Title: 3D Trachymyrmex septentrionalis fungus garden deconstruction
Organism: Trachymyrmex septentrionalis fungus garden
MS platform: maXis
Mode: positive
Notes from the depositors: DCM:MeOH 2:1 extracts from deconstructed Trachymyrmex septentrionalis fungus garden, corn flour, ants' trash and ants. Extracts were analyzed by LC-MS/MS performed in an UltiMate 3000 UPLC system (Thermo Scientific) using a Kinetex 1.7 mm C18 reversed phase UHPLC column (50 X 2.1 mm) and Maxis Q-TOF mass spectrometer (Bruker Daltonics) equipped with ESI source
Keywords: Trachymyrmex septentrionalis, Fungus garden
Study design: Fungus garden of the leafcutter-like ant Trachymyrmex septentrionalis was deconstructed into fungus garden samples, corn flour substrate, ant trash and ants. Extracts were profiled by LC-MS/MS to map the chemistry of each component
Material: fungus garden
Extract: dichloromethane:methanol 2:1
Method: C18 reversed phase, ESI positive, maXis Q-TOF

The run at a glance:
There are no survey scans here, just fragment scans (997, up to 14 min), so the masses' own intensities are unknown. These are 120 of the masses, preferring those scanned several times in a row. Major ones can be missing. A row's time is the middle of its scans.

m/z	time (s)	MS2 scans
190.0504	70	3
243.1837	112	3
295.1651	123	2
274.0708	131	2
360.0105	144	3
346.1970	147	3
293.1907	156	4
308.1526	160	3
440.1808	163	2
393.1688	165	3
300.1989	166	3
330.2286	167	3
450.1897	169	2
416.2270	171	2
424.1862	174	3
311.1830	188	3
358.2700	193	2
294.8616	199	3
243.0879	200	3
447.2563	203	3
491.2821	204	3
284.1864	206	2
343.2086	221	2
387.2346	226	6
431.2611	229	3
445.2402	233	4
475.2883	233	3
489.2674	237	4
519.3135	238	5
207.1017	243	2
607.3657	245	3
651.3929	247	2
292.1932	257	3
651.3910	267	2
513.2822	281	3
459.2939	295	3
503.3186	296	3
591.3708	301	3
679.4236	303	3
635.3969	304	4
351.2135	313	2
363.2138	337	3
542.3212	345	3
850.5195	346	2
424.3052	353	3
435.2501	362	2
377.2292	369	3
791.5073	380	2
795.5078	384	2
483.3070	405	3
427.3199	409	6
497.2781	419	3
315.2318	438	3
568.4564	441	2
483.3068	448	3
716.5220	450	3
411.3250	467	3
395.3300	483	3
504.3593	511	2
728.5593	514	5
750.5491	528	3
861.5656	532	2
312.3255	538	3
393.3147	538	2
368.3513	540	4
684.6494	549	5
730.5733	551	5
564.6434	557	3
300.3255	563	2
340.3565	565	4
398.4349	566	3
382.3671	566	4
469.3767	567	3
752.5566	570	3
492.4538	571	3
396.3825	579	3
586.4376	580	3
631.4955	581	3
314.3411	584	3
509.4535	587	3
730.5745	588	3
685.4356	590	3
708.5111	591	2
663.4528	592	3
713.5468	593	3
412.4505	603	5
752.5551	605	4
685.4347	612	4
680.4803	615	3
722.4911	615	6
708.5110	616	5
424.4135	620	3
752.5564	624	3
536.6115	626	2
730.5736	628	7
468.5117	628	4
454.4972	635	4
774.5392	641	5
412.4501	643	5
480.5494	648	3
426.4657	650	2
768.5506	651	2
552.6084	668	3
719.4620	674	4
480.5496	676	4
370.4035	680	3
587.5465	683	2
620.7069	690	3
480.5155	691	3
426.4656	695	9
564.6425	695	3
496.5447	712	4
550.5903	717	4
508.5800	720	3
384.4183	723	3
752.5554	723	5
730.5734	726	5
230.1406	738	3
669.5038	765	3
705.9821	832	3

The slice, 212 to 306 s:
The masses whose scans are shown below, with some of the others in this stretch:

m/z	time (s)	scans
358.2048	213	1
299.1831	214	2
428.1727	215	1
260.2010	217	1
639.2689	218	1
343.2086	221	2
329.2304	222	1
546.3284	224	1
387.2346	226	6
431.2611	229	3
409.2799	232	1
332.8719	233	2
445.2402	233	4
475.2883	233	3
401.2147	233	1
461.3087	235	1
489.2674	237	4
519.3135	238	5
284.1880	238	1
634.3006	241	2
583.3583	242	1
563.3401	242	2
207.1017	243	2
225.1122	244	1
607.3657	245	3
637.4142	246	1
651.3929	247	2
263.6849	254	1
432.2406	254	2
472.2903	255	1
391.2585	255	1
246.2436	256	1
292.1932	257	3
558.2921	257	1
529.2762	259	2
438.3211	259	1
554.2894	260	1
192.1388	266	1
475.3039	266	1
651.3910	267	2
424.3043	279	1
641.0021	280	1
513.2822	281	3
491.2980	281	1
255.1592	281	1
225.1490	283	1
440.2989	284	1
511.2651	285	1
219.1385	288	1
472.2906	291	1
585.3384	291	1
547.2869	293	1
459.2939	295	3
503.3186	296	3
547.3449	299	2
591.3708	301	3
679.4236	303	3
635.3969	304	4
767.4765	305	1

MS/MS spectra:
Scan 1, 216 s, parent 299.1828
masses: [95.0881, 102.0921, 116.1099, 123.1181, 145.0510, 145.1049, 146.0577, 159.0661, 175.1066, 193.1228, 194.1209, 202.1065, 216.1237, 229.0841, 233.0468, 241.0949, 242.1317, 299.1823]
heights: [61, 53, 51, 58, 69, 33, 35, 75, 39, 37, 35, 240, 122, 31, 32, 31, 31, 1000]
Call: Fragments with one fitting formula: 123.1181 C9H15+, 102.0921 C5H12NO+.

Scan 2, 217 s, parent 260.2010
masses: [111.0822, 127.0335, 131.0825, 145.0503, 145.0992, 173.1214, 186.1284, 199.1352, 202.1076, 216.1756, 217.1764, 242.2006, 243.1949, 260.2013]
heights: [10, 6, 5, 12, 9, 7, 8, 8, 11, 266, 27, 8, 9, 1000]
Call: Ion C17H26NO+, likely [M+H]+ of C17H25NO; structure open. This scan alone may not settle the call.
Annotated peaks:
- 260.2013 = C17H26NO+ (precursor)
- 216.1756 = C15H22N+ loss of C2H4O

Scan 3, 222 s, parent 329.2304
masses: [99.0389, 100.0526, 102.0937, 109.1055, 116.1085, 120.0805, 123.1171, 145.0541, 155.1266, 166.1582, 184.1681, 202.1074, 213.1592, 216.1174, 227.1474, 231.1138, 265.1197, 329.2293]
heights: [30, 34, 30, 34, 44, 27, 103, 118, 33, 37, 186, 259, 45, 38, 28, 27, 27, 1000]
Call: Fragments with one fitting formula: 123.1171 C9H15+, 120.0805 C8H10N+, 116.1085 C6H14NO+.

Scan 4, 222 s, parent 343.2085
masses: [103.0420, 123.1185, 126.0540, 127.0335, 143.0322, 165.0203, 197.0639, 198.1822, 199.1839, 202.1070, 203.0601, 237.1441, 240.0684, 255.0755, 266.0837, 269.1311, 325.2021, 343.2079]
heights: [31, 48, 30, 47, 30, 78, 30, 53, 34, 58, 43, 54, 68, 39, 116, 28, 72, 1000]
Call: The ion is C16H32NaO6+. This scan alone may not settle the call.

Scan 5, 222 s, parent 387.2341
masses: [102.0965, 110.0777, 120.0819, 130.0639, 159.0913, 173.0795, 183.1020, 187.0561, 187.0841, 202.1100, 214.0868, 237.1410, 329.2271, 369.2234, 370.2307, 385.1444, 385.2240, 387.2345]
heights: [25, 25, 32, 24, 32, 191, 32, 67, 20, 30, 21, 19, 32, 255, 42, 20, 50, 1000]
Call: Neutral losses: H2O to 369.2234. Fragments with one fitting formula: 120.0819 C8H10N+.

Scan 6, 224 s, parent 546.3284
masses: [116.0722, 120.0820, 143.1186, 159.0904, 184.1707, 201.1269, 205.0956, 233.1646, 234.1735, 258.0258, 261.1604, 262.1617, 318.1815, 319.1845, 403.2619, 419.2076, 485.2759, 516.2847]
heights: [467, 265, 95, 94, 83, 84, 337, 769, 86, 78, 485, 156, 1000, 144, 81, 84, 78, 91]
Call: Ion C28H44N5O6+, likely [M+H]+ of C28H43N5O6; structure open.
Annotated peaks:
- 516.2847 = C26H38N5O6+ loss of C2H6
- 485.2759 = C26H37N4O5+ loss of C2H7NO
- 403.2619 = C23H35N2O4+ loss of C5H9N3O2
- 318.1815 = C17H24N3O3+
- 261.1604 = C15H21N2O2+
- 233.1646 = C14H21N2O+
- 184.1707 = C11H22NO+
- 143.1186 = C7H15N2O+
- 120.0820 = C8H10N+

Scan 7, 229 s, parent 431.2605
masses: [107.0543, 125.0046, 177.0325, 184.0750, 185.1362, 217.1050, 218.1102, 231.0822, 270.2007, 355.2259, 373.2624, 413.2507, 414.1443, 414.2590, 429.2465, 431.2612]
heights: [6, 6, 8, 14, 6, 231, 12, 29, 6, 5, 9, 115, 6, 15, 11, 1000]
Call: Ion C20H40NaO8+, likely [M+Na]+ of C20H40O8; structure open. This scan alone may not settle the call.
Annotated peaks:
- 431.2612 = C20H40NaO8+ (precursor)
- 413.2507 = C20H38NaO7+ loss of H2O
- 217.1050 = C8H18NaO5+

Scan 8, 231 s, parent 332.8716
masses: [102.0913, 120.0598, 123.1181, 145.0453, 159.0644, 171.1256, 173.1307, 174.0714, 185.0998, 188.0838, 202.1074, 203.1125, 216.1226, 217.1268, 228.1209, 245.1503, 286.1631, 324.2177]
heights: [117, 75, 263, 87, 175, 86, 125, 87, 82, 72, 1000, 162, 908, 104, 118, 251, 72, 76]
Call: Best ion formula, uncertain: C12H4BrClKO2+. Some main peaks are unassigned, so the spectrum may be mixed.

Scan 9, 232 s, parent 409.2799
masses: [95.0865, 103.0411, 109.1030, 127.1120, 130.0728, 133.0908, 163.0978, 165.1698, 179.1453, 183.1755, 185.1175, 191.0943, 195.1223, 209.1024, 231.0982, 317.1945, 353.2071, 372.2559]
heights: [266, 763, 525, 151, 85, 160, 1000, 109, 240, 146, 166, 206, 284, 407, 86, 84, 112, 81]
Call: Appears at about the same time as scan 7, and the two masses fit one molecule, C20H40O8, as [M+Na]+ there and [M+H]+ here. So this ion is probably C20H41O8+.
Annotated peaks:
- 209.1024 = C8H17O6+
- 195.1223 = C8H19O5+
- 185.1175 = C10H17O3+
- 183.1755 = C12H23O+
- 163.0978 = C7H15O4+
- 127.1120 = C8H15O+
- 95.0865 = C7H11+

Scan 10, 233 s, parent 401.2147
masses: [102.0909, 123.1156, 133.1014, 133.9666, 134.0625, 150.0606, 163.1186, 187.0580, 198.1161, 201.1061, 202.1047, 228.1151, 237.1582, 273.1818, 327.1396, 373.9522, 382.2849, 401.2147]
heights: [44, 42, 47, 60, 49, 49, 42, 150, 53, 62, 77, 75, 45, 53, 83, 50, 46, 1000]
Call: Fragments with one fitting formula: 133.1014 C10H13+.

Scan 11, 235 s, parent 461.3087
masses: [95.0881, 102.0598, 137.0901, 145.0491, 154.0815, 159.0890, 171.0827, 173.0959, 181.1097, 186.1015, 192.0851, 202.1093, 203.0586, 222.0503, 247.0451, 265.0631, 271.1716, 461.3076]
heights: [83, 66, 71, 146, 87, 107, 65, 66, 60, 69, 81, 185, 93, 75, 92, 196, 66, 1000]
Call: No confident match or formula.

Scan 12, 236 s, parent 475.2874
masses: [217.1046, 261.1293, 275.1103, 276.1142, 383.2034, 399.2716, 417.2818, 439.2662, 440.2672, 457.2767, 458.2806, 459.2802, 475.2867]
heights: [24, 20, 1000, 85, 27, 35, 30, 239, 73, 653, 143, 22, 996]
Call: Tentative formulas, best first: C29H36FN4O+ 0.78. The first would be C29H35FN4O as [M+H]+. Neutral losses: H2O to 457.2767.

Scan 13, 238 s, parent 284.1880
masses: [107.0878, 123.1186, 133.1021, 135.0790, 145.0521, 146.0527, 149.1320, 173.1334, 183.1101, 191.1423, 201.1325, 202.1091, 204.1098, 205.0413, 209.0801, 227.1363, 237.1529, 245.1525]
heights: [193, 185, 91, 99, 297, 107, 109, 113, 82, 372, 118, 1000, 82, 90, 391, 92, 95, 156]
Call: Fragments with one fitting formula: 133.1021 C10H13+.

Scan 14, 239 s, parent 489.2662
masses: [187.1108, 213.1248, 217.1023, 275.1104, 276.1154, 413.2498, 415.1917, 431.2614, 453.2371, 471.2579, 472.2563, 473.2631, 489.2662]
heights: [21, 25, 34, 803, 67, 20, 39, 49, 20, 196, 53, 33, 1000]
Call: Best ion formula, uncertain: C22H42NaO10+.
Annotated peaks:
- 489.2662 = C22H42NaO10+ (precursor)
- 471.2579 = C22H40NaO9+ loss of H2O
- 431.2614 = C20H40NaO8+ loss of C2H2O2
- 275.1104 = C10H20NaO7+
- 217.1023 = C17H13+

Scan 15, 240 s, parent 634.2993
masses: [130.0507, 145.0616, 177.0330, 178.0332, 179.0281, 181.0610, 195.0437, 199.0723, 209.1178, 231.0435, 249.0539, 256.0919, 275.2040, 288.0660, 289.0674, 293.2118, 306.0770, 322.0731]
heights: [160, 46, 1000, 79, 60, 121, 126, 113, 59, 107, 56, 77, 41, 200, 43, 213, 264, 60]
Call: Best ion formula, uncertain: C28H48N3O11S+.
Annotated peaks:
- 293.2118 = C18H29O3+
- 275.2040 = C15H31O2S+
- 256.0919 = C14H14N3S+
- 209.1178 = C12H17O3+
- 199.0723 = C8H11N2O4+
- 181.0610 = C8H9N2O3+
- 179.0281 = C8H7N2OS+
- 178.0332 = C9H8NOS+
- 145.0616 = C5H9N2O3+
- 130.0507 = C5H8NO3+

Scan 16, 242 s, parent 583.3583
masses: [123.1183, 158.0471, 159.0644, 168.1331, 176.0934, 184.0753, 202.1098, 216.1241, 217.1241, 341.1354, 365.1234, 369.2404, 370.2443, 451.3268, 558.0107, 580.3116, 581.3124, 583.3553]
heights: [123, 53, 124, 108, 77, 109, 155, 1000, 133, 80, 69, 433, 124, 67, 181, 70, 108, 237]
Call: Fragments with one fitting formula: 123.1183 C9H15+.

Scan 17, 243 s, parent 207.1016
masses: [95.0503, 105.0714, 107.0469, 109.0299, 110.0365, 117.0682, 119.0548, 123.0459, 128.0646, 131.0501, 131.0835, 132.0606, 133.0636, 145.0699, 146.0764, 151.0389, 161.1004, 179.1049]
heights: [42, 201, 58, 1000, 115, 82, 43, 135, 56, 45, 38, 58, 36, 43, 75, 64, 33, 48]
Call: Ion C12H15O3+, likely [M+H]+ of C12H14O3; structure open. This scan alone may not settle the call.
Annotated peaks:
- 151.0389 = C8H7O3+ loss of C4H8
- 131.0501 = C9H7O+ loss of C3H8O2
- 110.0365 = C6H6O2+•
- 109.0299 = C6H5O2+ loss of C6H10O
- 95.0503 = C6H7O+ loss of C6H8O2

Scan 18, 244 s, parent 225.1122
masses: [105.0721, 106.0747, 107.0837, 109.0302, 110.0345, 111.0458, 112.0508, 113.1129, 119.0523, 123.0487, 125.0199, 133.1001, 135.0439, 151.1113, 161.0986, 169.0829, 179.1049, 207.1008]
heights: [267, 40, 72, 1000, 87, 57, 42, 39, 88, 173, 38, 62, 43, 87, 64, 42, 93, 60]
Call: The ion is C12H17O4+. This scan alone may not settle the call. Some main peaks are unassigned, so the spectrum may be mixed.

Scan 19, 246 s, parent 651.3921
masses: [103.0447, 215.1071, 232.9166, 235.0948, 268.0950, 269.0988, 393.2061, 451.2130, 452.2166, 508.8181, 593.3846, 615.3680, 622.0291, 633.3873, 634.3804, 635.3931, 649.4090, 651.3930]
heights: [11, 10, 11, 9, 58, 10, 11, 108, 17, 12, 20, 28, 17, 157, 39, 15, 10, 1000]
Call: Neutral losses: H2O to 633.3873.

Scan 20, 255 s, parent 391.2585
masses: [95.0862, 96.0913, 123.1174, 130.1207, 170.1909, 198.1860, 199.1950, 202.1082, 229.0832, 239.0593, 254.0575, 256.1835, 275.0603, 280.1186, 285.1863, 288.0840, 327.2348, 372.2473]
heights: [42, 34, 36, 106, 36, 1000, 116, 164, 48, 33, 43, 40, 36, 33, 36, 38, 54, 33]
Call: Best ion formula, uncertain: C22H35N2O4+.
Annotated peaks:
- 202.1082 = C9H16NO4+ loss of C13H19N
- 198.1860 = C12H24NO+ loss of C10H11NO3
- 95.0862 = C7H11+
Candidates for C22H34N2O4 [M+H]+, with the chance of each:
- Holrhizin H, CCCCCCCC(=O)NC(C(=O)NC(Cc1ccccc1)C(=O)O)C(C)C (0.37)
- CCCC(CCC)C(=O)NC(C(=O)NC(Cc1ccccc1)C(=O)O)C(C)C (0.06)
- not listed (0.57)

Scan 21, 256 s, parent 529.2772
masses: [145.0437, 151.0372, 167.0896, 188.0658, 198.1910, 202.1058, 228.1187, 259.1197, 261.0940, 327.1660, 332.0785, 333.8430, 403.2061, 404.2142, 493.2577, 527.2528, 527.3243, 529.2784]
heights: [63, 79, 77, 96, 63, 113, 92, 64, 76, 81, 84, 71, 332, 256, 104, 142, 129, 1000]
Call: Neutral losses: 2 H2O to 493.2577.

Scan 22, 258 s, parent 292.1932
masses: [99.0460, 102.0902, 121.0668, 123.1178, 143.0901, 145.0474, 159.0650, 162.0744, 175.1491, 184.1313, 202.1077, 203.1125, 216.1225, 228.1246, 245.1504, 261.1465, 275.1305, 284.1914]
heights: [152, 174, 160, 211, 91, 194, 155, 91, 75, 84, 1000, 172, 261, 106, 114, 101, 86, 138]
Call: Fragments with one fitting formula: 123.1178 C9H15+.

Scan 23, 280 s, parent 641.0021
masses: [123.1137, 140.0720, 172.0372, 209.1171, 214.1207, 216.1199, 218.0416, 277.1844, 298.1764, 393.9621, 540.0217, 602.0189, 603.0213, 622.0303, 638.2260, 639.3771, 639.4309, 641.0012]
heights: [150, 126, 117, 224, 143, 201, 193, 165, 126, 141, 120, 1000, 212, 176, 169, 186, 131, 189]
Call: Fragments with one fitting formula: 140.0720 C7H10NO2+.

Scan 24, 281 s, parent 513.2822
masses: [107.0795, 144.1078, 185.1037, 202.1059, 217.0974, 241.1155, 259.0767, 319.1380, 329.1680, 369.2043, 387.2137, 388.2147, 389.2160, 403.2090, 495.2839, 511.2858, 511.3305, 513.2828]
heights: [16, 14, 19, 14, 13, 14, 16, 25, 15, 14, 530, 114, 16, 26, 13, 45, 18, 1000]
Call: Best ion formula, uncertain: C28H42NaO7+. This scan alone may not settle the call.
Annotated peaks:
- 513.2828 = C28H42NaO7+ (precursor)
- 403.2090 = C21H32NaO6+ loss of C7H10O
- 387.2137 = C21H32NaO5+ loss of C7H10O2

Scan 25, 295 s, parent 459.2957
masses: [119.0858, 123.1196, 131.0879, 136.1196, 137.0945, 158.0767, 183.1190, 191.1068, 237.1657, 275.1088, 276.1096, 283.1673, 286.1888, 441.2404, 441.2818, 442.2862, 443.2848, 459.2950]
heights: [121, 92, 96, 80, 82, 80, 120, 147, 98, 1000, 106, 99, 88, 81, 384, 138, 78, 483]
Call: Best ion formula, uncertain: C22H44NaO8+. This scan alone may not settle the call.

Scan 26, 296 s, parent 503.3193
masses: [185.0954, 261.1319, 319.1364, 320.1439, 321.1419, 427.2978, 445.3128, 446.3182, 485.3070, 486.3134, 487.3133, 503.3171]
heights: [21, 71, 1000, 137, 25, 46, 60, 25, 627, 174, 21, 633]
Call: Ion C24H48NaO9+, likely [M+Na]+ of C24H48O9; structure open.
Annotated peaks:
- 503.3171 = C24H48NaO9+ (precursor)
- 485.3070 = C24H46NaO8+ loss of H2O
- 445.3128 = C22H46NaO7+ loss of C2H2O2
- 319.1364 = C12H24NaO8+ loss of C12H24O
- 261.1319 = C10H22NaO6+

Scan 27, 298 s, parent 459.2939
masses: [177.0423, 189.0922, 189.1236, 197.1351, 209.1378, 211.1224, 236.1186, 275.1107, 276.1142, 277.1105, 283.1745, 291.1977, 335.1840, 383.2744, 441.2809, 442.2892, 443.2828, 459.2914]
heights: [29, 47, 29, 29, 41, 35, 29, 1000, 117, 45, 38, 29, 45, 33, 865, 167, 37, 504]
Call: Ion C22H44NaO8+, likely [M+Na]+ of C22H44O8; structure open.
Annotated peaks:
- 459.2914 = C22H44NaO8+ (precursor)
- 441.2809 = C22H42NaO7+ loss of H2O
- 275.1107 = C10H20NaO7+ loss of C12H24O
- 209.1378 = C9H21O5+
- 189.0922 = C12H13O2+

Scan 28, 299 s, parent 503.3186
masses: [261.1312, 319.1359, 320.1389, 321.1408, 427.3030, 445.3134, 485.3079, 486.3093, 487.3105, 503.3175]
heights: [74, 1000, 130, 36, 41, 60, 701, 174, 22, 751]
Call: Ion C24H48NaO9+, likely [M+Na]+ of C24H48O9; structure open.
Annotated peaks:
- 503.3175 = C24H48NaO9+ (precursor)
- 485.3079 = C24H46NaO8+ loss of H2O
- 445.3134 = C22H46NaO7+ loss of C2H2O2
- 427.3030 = C22H44NaO6+ loss of C2H4O3
- 319.1359 = C12H24NaO8+ loss of C12H24O
- 261.1312 = C10H22NaO6+

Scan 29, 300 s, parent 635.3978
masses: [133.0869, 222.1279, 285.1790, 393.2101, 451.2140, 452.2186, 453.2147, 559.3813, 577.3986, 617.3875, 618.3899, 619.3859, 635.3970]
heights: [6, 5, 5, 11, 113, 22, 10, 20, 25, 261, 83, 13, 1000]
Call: Tentative formulas, best first: C39H55O7+ 0.57. The first would be C39H54O7 as [M+H]+. Assuming C39H55O7+: fragment formulas: 617.3875 C39H53O6+, 559.3813 C37H51O4+, 451.2140 C27H31O6+, 393.2101 C25H29O4+. Neutral losses: H2O to 617.3875.

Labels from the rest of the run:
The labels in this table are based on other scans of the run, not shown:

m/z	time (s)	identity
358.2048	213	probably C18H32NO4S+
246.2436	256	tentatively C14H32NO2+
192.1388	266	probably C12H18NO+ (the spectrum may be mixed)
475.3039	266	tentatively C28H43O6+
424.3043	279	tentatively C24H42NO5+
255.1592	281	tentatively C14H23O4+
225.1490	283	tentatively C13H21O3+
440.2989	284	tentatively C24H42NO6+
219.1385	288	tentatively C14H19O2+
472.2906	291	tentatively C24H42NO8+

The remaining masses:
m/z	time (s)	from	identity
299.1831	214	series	probably an ethoxylated polymer, in a series with steps of C2H4O
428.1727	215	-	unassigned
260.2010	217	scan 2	probably C17H25NO [M+H]+
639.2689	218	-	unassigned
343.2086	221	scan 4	probably C16H32NaO6+, in a PEG-type series, so probably a contaminant
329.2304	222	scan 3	unassigned
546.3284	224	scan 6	probably C28H43N5O6 [M+H]+
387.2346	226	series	probably an ethoxylated polymer, in a series with steps of C2H4O
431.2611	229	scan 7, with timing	probably [M+Na]+ of the molecule that gives 409.2799 (C20H40O8)
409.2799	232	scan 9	probably C20H40O8 [M+H]+
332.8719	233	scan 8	tentatively C12H4BrClKO2+ (the spectrum may be mixed)
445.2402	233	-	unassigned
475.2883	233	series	probably an ethoxylated polymer, in a series with steps of C2H4O
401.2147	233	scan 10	unassigned
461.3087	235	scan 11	unassigned
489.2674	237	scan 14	tentatively C22H42NaO10+
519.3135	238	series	probably an ethoxylated polymer, in a series with steps of C2H4O
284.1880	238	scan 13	unassigned
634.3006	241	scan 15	tentatively C28H48N3O11S+
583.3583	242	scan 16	unassigned
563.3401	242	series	probably an ethoxylated polymer, in a series with steps of C2H4O
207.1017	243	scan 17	probably C12H14O3 [M+H]+
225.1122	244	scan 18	probably C12H17O4+ (the spectrum may be mixed)
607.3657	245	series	probably an ethoxylated polymer, in a series with steps of C2H4O
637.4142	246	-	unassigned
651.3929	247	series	probably an ethoxylated polymer, in a series with steps of C2H4O
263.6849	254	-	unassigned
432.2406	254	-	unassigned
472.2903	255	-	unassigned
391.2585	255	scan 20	tentatively C22H35N2O4+
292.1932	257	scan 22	unassigned
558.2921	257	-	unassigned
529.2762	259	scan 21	unassigned
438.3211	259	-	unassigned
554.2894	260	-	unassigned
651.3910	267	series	probably an ethoxylated polymer, in a series with steps of C2H4O
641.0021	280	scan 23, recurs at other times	unassigned (perhaps background, or a peak's tail)
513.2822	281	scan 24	tentatively C28H42NaO7+
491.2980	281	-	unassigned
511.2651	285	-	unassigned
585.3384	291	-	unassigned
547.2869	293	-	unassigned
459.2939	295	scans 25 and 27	probably C22H44O8 [M+Na]+, in a PEG-type series, so probably a contaminant
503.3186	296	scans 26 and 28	probably C24H48O9 [M+Na]+, in a PEG-type series, so probably a contaminant
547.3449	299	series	probably an ethoxylated polymer, in a series with steps of C2H4O
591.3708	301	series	probably an ethoxylated polymer, in a series with steps of C2H4O
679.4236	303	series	probably an ethoxylated polymer, in a series with steps of C2H4O
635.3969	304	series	probably an ethoxylated polymer, in a series with steps of C2H4O
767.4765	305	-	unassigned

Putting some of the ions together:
- At 232 s, 2 masses probably come from one molecule, C20H40O8: 409.2799 [M+H]+ and 431.2611 [M+Na]+.